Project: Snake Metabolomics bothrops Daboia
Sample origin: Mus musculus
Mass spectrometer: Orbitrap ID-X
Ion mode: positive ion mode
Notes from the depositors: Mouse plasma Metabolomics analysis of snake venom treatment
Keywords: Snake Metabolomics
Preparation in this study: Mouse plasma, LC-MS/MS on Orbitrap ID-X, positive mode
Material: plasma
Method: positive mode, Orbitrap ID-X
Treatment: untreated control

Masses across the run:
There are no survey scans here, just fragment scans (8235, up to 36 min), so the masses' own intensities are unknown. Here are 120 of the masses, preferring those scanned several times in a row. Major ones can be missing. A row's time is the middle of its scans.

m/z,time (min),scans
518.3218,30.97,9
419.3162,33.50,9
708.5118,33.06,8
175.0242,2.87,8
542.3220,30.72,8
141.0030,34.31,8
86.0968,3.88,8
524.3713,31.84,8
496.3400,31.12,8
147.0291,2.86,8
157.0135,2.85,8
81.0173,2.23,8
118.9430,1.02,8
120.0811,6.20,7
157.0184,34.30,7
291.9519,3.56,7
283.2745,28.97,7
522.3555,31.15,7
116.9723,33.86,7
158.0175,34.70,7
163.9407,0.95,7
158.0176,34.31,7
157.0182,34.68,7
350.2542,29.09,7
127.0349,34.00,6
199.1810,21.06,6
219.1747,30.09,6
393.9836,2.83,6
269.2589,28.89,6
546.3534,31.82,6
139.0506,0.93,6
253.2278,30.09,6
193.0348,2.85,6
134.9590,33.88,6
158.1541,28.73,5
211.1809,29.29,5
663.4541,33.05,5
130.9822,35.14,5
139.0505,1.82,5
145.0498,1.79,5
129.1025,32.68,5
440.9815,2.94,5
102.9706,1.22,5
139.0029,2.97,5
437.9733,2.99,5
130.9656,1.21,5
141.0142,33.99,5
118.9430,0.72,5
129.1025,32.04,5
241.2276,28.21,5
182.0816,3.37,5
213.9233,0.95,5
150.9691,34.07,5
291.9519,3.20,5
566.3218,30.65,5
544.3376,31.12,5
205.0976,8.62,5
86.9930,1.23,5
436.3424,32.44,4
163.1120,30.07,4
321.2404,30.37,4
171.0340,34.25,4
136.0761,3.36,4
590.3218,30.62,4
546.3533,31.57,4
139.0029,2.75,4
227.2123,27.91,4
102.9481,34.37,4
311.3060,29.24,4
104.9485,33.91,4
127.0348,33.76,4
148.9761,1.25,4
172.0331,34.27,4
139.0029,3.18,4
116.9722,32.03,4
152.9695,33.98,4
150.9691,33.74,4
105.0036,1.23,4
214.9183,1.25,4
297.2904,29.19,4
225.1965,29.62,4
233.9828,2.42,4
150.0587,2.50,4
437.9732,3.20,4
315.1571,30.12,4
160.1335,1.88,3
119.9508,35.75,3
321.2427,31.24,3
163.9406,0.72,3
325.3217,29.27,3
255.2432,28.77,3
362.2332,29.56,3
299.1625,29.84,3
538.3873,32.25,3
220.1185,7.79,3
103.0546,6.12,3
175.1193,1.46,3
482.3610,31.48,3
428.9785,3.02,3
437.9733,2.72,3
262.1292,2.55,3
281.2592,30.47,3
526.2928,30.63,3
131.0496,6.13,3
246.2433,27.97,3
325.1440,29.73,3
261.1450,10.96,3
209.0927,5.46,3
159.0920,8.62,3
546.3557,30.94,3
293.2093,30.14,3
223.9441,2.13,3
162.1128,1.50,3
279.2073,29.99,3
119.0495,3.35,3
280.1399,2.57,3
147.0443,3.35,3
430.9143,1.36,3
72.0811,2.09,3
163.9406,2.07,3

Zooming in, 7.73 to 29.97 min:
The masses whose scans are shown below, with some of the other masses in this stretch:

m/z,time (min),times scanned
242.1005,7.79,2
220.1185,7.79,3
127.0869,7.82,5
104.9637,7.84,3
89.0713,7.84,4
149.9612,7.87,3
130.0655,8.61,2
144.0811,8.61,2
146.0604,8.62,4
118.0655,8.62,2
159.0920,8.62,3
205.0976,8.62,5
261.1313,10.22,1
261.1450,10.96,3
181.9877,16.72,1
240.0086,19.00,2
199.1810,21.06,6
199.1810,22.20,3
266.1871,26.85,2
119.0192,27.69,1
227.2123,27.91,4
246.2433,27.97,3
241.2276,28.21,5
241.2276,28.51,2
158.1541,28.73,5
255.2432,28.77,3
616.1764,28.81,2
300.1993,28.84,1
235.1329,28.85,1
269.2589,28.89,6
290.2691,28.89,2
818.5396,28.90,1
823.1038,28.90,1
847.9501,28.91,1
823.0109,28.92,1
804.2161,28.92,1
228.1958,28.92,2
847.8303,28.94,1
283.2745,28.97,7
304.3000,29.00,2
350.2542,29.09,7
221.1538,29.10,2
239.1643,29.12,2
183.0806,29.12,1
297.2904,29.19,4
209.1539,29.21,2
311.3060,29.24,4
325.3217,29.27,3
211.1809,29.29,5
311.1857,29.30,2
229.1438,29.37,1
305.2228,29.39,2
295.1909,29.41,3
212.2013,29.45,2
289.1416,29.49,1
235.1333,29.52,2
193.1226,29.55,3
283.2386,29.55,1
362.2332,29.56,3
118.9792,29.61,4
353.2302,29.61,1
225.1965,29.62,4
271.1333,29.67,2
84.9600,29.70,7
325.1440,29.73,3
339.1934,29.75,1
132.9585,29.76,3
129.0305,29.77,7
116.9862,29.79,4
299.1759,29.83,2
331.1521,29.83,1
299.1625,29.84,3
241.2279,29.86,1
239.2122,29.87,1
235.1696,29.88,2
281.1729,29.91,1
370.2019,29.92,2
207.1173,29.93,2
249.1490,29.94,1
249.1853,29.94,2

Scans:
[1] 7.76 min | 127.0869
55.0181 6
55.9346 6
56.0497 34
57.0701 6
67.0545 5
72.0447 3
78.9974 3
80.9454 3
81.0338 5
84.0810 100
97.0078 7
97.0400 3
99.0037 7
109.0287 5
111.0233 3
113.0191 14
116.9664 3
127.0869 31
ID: C6H11N2O+; most likely C6H10N2O as [M+H]+. No structure assigned.
Candidates for C6H10N2O [M+H]+, with the chance of each:
- C=CC1NC(=O)NC1C (in silico) (14%)
- 4-ethyl-5,6-dihydro-1H-pyrimidin-2-one, CCC1=NC(=O)NCC1 (11%)
- 5-ethyl-3,4-dihydro-1H-pyrimidin-2-one, CCC1=CNC(=O)NC1 (6%)
- 5,6-dimethyl-3,4-dihydro-1H-pyrimidin-2-one, CC1=C(C)NC(=O)NC1 (4%)
- 3,3a,4,5,6,6a-hexahydro-1H-cyclopenta[d]imidazol-2-one, O=C1NC2CCCC2N1 (3%)
- none of these (62%)
Peak assignments:
- 55.0181 = C3H3O+ (loss of C3H8N2)
- 56.0497 = C3H6N+ (loss of C3H5NO)
- 57.0701 = C4H9+ (loss of C2H2N2O)
- 67.0545 = C5H7+ (loss of CH4N2O)
- 81.0338 = C5H5O+ (loss of CH6N2)
- 84.0810 = C5H10N+ (loss of HNCO)
- 127.0869 = C6H11N2O+ (precursor)

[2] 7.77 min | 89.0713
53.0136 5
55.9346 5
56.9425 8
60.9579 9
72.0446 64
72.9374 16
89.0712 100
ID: C3H9N2O+; most likely C3H8N2O as [M+H]+. No structure assigned.
Candidates for C3H8N2O [M+H]+, with the chance of each:
- 1,1-Dimethylurea, CN(C)C(N)=O (15%)
- ethylurea, CCNC(N)=O (8%)
- alaninamide, CC(N)C(N)=O (6%)
- beta-alaninamide, NCCC(N)=O (5%)
- none of these (66%)
Peak assignments:
- 72.0446 = C3H6NO+ (loss of NH3)
- 89.0712 = C3H9N2O+ (precursor)

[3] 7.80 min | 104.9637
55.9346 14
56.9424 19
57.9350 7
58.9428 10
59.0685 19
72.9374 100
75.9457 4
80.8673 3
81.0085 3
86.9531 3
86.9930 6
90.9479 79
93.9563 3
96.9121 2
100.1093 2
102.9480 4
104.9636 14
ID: Likely inorganic or metal-containing ion.

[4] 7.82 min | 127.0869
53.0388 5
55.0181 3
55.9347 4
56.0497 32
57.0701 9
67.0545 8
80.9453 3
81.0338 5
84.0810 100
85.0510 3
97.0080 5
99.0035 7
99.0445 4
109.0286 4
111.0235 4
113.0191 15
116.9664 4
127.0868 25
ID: C6H11N2O+; most likely C6H10N2O as [M+H]+. No structure assigned.
Candidates for C6H10N2O [M+H]+, with the chance of each:
- C=CC1NC(=O)NC1C (in silico) (14%)
- 4-ethyl-5,6-dihydro-1H-pyrimidin-2-one, CCC1=NC(=O)NCC1 (11%)
- 5-ethyl-3,4-dihydro-1H-pyrimidin-2-one, CCC1=CNC(=O)NC1 (6%)
- 5,6-dimethyl-3,4-dihydro-1H-pyrimidin-2-one, CC1=C(C)NC(=O)NC1 (4%)
- 3,3a,4,5,6,6a-hexahydro-1H-cyclopenta[d]imidazol-2-one, O=C1NC2CCCC2N1 (3%)
- none of these (62%)
Peak assignments:
- 53.0388 = C4H5+ (loss of C2H6N2O)
- 56.0497 = C3H6N+ (loss of C3H5NO)
- 57.0701 = C4H9+ (loss of C2H2N2O)
- 67.0545 = C5H7+ (loss of CH4N2O)
- 81.0338 = C5H5O+ (loss of CH6N2)
- 84.0810 = C5H10N+ (loss of HNCO)
- 127.0868 = C6H11N2O+ (precursor)

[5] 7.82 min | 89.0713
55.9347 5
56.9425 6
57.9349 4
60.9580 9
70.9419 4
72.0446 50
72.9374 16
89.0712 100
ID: C3H9N2O+; most likely C3H8N2O as [M+H]+. No structure assigned.
Candidates for C3H8N2O [M+H]+, with the chance of each:
- 1,1-Dimethylurea, CN(C)C(N)=O (15%)
- ethylurea, CCNC(N)=O (8%)
- alaninamide, CC(N)C(N)=O (6%)
- beta-alaninamide, NCCC(N)=O (5%)
- none of these (66%)
Peak assignments:
- 72.0446 = C3H6NO+ (loss of NH3)
- 89.0712 = C3H9N2O+ (precursor)

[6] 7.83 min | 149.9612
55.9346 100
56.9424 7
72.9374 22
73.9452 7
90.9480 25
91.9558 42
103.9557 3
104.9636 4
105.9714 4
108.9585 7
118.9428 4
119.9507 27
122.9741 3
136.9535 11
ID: Likely inorganic or metal-containing ion.

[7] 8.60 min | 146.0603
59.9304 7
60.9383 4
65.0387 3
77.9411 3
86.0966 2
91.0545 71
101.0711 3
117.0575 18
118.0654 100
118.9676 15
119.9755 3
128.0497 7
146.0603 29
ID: Composition C9H8NO+; not identified further. May be an in-source fragment.
Peak assignments:
- 91.0545 = C7H7+ (loss of C2HNO)
- 117.0575 = C8H7N+•
- 118.0654 = C8H8N+ (loss of CO)
- 128.0497 = C9H6N+ (loss of H2O)
- 146.0603 = C9H8NO+ (precursor)

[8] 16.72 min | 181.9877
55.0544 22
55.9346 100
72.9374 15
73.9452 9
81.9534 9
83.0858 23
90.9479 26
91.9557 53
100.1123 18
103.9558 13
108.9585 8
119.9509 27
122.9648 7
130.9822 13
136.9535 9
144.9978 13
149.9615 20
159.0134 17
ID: Likely inorganic or metal-containing ion.

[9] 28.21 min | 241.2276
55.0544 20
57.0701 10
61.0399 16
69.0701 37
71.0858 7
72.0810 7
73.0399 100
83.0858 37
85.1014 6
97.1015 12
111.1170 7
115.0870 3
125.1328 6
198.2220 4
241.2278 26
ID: C14H29N2O+; most likely C14H28N2O as [M+H]+. No structure assigned.
Candidates for C14H28N2O [M+H]+, with the chance of each:
- 4-undecylimidazolidin-2-one, CCCCCCCCCCCC1CNC(=O)N1 (8%)
- 5,5-dipentyl-1,3-diazinan-2-one, CCCCCC1(CCCCC)CNC(=O)NC1 (7%)
- 4,5,6-tri(propan-2-yl)-1,3-diazepan-2-one, CC(C)C1CNC(=O)NC(C(C)C)C1C(C)C (4%)
- CCCCCC1(CCCCC)CCNC(=O)N1 (in silico) (3%)
- none of these (78%)
Peak assignments:
- 55.0544 = C4H7+
- 57.0701 = C4H9+
- 69.0701 = C5H9+
- 71.0858 = C5H11+
- 72.0810 = C4H10N+
- 73.0399 = C2H5N2O+
- 83.0858 = C6H11+
- 85.1014 = C6H13+
- 97.1015 = C7H13+
- 111.1170 = C8H15+
- 125.1328 = C9H17+
- 198.2220 = C13H28N+ (loss of HNCO)
- 241.2278 = C14H29N2O+ (precursor)

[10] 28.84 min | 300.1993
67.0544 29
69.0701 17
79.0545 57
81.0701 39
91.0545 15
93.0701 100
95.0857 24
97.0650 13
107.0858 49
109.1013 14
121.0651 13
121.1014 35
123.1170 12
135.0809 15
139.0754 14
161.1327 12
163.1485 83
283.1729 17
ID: Composition C16H30NO2S+; not identified further.
Peak assignments:
- 67.0544 = C5H7+
- 69.0701 = C5H9+
- 79.0545 = C6H7+
- 81.0701 = C6H9+
- 91.0545 = C7H7+
- 93.0701 = C7H9+
- 95.0857 = C7H11+
- 97.0650 = C6H9O+
- 107.0858 = C8H11+
- 109.1013 = C8H13+
- 121.0651 = C8H9O+
- 121.1014 = C9H13+
- 123.1170 = C9H15+
- 135.0809 = C9H11O+
- 139.0754 = C8H11O2+
- 161.1327 = C12H17+
- 163.1485 = C12H19+
- 283.1729 = C16H27O2S+ (loss of NH3)

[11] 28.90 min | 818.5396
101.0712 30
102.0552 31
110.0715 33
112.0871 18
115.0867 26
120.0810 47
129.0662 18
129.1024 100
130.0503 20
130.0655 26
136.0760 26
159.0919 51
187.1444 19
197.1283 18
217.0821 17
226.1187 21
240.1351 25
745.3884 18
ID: No confident formula. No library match.

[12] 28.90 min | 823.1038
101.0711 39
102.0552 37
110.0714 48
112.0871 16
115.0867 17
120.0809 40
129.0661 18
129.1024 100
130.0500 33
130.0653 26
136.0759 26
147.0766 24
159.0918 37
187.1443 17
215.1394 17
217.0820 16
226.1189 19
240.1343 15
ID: No confident formula. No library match.

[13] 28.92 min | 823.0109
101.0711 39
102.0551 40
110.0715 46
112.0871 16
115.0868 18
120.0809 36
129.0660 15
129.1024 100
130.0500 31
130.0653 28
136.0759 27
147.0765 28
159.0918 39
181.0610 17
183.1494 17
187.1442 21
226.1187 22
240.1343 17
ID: No confident formula. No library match.

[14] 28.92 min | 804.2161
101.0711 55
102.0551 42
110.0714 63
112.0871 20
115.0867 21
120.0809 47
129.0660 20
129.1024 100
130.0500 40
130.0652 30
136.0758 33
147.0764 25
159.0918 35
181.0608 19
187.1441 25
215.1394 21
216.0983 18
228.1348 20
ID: No confident formula. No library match.

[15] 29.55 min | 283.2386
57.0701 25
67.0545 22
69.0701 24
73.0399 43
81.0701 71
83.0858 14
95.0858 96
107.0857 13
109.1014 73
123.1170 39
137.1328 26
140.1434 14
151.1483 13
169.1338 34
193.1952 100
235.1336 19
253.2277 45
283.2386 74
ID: C16H31N2O2+; most likely C16H30N2O2 as [M+H]+. No structure assigned.
Peak assignments:
- 57.0701 = C4H9+
- 67.0545 = C5H7+
- 69.0701 = C5H9+
- 73.0399 = C2H5N2O+
- 81.0701 = C6H9+
- 83.0858 = C6H11+
- 95.0858 = C7H11+
- 107.0857 = C8H11+
- 109.1014 = C8H13+
- 123.1170 = C9H15+
- 137.1328 = C10H17+
- 140.1434 = C9H18N+
- 151.1483 = C11H19+
- 169.1338 = C9H17N2O+
- 193.1952 = C14H25+ (loss of C2H6N2O2)
- 253.2277 = C15H29N2O+ (loss of CH2O)
- 283.2386 = C16H31N2O2+ (precursor)

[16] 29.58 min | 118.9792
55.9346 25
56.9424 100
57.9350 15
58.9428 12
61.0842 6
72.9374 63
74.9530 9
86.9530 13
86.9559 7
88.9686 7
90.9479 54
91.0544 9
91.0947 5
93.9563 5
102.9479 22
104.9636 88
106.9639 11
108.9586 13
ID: Likely inorganic or metal-containing ion.

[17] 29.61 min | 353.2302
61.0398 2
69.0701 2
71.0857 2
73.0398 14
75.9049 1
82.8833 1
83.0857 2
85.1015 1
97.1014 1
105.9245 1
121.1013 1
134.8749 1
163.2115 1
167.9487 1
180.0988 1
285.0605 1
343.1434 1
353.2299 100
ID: No confident formula. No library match.

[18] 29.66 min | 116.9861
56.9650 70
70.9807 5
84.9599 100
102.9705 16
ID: Likely inorganic or metal-containing ion.

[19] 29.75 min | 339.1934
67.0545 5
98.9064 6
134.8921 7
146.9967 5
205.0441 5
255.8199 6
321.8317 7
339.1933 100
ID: Tentative composition C20H28NaO3+. This scan alone may not settle the call.

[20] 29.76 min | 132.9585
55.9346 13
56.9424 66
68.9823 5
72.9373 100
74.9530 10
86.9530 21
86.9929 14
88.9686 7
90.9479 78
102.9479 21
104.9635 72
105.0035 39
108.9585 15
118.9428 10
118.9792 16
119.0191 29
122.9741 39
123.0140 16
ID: Likely inorganic or metal-containing ion.

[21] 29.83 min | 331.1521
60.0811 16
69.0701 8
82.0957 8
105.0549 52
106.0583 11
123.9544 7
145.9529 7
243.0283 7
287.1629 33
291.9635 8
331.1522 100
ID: Tentative composition C17H24NaO5+. This scan alone may not settle the call.
Peak assignments:
- 69.0701 = C5H9+
- 105.0549 = C4H9O3+
- 287.1629 = C16H24NaO3+ (loss of CO2)
- 331.1522 = C17H24NaO5+ (precursor)

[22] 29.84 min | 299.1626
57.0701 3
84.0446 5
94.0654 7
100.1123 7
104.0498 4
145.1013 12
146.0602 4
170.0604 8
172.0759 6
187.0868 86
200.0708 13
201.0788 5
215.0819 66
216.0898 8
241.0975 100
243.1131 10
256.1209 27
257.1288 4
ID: Composition C17H24NaO3+; not identified further. Another ion of the same compound would help confirm this.

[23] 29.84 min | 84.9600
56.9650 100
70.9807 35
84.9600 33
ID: Reads as calcium adduct ion (CaCHO2+).

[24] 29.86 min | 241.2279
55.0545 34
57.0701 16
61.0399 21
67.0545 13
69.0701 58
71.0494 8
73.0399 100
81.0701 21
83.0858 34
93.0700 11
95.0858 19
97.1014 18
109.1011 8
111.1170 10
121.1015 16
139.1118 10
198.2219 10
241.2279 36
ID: Tentative composition C14H29N2O+.
Peak assignments:
- 55.0545 = C4H7+
- 57.0701 = C4H9+
- 67.0545 = C5H7+
- 69.0701 = C5H9+
- 71.0494 = C4H7O+
- 73.0399 = C2H5N2O+
- 81.0701 = C6H9+
- 83.0858 = C6H11+
- 93.0700 = C7H9+
- 95.0858 = C7H11+
- 97.1014 = C7H13+
- 109.1011 = C8H13+
- 111.1170 = C8H15+
- 121.1015 = C9H13+
- 139.1118 = C9H15O+
- 198.2219 = C13H28N+ (loss of HNCO)
- 241.2279 = C14H29N2O+ (precursor)

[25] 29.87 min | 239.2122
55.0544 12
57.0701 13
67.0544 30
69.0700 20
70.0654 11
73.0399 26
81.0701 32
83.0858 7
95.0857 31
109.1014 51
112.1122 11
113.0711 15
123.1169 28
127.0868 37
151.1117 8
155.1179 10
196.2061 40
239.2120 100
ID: Tentative composition C14H27N2O+. This spectrum alone may not be enough to confirm it.
Peak assignments:
- 55.0544 = C4H7+
- 57.0701 = C4H9+
- 67.0544 = C5H7+
- 69.0700 = C5H9+
- 70.0654 = C4H8N+
- 73.0399 = C2H5N2O+
- 81.0701 = C6H9+
- 83.0858 = C6H11+
- 95.0857 = C7H11+
- 109.1014 = C8H13+
- 112.1122 = C7H14N+
- 113.0711 = C5H9N2O+
- 123.1169 = C9H15+
- 127.0868 = C6H11N2O+
- 151.1117 = C10H15O+ (loss of C4H12N2)
- 155.1179 = C8H15N2O+ (loss of C6H12)
- 196.2061 = C13H26N+ (loss of HNCO)
- 239.2120 = C14H27N2O+ (precursor)

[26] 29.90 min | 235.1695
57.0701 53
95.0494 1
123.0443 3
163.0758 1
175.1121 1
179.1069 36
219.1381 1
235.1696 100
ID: Composition C15H23O2+; not identified further.
Peak assignments:
- 57.0701 = C4H9+
- 123.0443 = C7H7O2+
- 179.1069 = C11H15O2+ (loss of C4H8)
- 235.1696 = C15H23O2+ (precursor)

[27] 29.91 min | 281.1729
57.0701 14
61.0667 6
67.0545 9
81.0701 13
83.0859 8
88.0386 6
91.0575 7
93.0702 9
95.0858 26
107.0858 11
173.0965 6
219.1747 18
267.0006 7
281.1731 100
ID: Tentative composition C14H26NaO4+. This scan alone may not settle the call.
Peak assignments:
- 57.0701 = C4H9+
- 67.0545 = C5H7+
- 81.0701 = C6H9+
- 83.0859 = C6H11+
- 93.0702 = C7H9+
- 95.0858 = C7H11+
- 107.0858 = C8H11+
- 281.1731 = C14H26NaO4+ (precursor)

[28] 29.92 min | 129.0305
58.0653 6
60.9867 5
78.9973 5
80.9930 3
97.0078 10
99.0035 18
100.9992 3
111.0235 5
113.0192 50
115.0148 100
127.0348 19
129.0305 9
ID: Reads as magnesium adduct ion (MgC6H5N2+).

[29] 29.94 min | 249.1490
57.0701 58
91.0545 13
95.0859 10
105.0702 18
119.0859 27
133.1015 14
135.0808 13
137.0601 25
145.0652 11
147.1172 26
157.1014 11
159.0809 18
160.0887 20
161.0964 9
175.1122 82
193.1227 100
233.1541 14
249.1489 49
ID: Composition C15H21O3+; not identified further.
Peak assignments:
- 57.0701 = C4H9+
- 91.0545 = C7H7+
- 95.0859 = C7H11+
- 105.0702 = C8H9+
- 119.0859 = C9H11+
- 133.1015 = C10H13+
- 135.0808 = C9H11O+
- 137.0601 = C8H9O2+
- 145.0652 = C10H9O+
- 147.1172 = C11H15+
- 157.1014 = C12H13+ (loss of C3H8O3)
- 159.0809 = C11H11O+ (loss of C4H10O2)
- 160.0887 = C11H12O+•
- 161.0964 = C11H13O+ (loss of C4H8O2)
- 175.1122 = C12H15O+ (loss of C3H6O2)
- 193.1227 = C12H17O2+ (loss of C3H4O)
- 249.1489 = C15H21O3+ (precursor)

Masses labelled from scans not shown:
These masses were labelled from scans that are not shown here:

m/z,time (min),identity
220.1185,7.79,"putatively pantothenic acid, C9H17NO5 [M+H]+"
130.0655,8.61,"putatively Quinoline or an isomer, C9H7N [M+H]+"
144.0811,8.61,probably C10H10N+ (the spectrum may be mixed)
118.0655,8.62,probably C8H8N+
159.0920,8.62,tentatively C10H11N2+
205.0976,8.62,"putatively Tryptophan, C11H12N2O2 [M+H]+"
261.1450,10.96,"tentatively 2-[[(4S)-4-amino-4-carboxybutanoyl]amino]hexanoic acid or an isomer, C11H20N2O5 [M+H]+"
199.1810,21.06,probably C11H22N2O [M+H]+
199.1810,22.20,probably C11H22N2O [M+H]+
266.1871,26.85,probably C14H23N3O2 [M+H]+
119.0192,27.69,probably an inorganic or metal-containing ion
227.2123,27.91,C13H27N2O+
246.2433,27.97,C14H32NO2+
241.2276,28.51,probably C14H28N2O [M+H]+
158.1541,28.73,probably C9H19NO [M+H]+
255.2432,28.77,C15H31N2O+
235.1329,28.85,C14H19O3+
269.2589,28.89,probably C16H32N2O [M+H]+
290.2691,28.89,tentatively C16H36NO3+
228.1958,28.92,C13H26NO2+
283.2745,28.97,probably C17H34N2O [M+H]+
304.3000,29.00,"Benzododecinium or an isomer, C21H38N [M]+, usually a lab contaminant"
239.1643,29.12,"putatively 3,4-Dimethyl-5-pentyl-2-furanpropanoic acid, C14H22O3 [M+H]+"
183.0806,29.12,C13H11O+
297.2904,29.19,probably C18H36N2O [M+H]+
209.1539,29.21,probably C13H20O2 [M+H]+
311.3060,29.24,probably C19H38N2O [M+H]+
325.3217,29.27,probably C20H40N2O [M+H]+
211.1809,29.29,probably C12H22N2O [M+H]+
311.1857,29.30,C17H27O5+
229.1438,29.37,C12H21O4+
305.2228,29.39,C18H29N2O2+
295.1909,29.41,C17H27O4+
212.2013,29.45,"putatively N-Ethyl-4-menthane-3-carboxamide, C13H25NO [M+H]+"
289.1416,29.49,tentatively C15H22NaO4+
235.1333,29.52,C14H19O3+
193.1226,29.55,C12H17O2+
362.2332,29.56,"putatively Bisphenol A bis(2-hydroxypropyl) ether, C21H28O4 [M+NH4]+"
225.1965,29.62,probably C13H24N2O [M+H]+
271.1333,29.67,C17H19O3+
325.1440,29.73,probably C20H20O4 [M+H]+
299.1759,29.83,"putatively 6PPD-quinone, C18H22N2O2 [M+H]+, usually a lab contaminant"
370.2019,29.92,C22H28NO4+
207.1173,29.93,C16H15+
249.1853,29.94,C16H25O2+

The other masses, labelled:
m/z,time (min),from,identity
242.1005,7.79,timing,probably [M+Na]+ of the molecule that gives 220.1185 (putatively pantothenic acid)
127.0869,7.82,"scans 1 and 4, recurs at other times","probably C6H10N2O [M+H]+ (perhaps background, or a peak's tail)"
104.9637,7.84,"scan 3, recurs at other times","probably an inorganic or metal-containing ion (perhaps background, or a peak's tail)"
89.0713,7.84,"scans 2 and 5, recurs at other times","probably C3H8N2O [M+H]+ (perhaps background, or a peak's tail)"
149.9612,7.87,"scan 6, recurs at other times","probably an inorganic or metal-containing ion (perhaps background, or a peak's tail)"
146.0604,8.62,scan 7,C9H8NO+
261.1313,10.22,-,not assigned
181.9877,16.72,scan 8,probably an inorganic or metal-containing ion
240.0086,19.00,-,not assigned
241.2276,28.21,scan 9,probably C14H28N2O [M+H]+
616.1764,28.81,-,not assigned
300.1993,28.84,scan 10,C16H30NO2S+
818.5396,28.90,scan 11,not assigned
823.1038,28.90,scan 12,not assigned
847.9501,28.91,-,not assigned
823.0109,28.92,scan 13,not assigned
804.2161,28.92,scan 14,not assigned
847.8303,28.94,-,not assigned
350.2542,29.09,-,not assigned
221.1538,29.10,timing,"probably [M+H-H2O]+ of the molecule that gives 239.1643 (putatively 3,4-Dimethyl-5-pentyl-2-furanpropanoic acid)"
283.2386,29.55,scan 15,probably C16H30N2O2 [M+H]+
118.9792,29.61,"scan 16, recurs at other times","probably an inorganic or metal-containing ion (perhaps background, or a peak's tail)"
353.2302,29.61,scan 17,not assigned
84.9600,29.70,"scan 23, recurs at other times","probably a calcium adduct ion (perhaps background, or a peak's tail)"
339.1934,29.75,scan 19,tentatively C20H28NaO3+
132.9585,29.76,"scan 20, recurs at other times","probably an inorganic or metal-containing ion (perhaps background, or a peak's tail)"
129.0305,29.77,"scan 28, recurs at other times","probably a magnesium adduct ion (perhaps background, or a peak's tail)"
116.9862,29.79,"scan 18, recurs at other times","probably an inorganic or metal-containing ion (perhaps background, or a peak's tail)"
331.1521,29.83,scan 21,tentatively C17H24NaO5+
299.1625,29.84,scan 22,probably C17H24NaO3+
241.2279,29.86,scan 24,tentatively C14H29N2O+
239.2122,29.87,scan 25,tentatively C14H27N2O+
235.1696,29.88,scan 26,C15H23O2+
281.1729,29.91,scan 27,tentatively C14H26NaO4+
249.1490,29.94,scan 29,C15H21O3+

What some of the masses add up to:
- At 7.79 min, 2 masses probably come from one molecule, putatively pantothenic acid (C9H17NO5): 220.1185 [M+H]+ and 242.1005 [M+Na]+.
- At 29.12 min, 2 masses probably come from one molecule, putatively 3,4-Dimethyl-5-pentyl-2-furanpropanoic acid (C14H22O3): 239.1643 [M+H]+ and 221.1538 [M+H-H2O]+.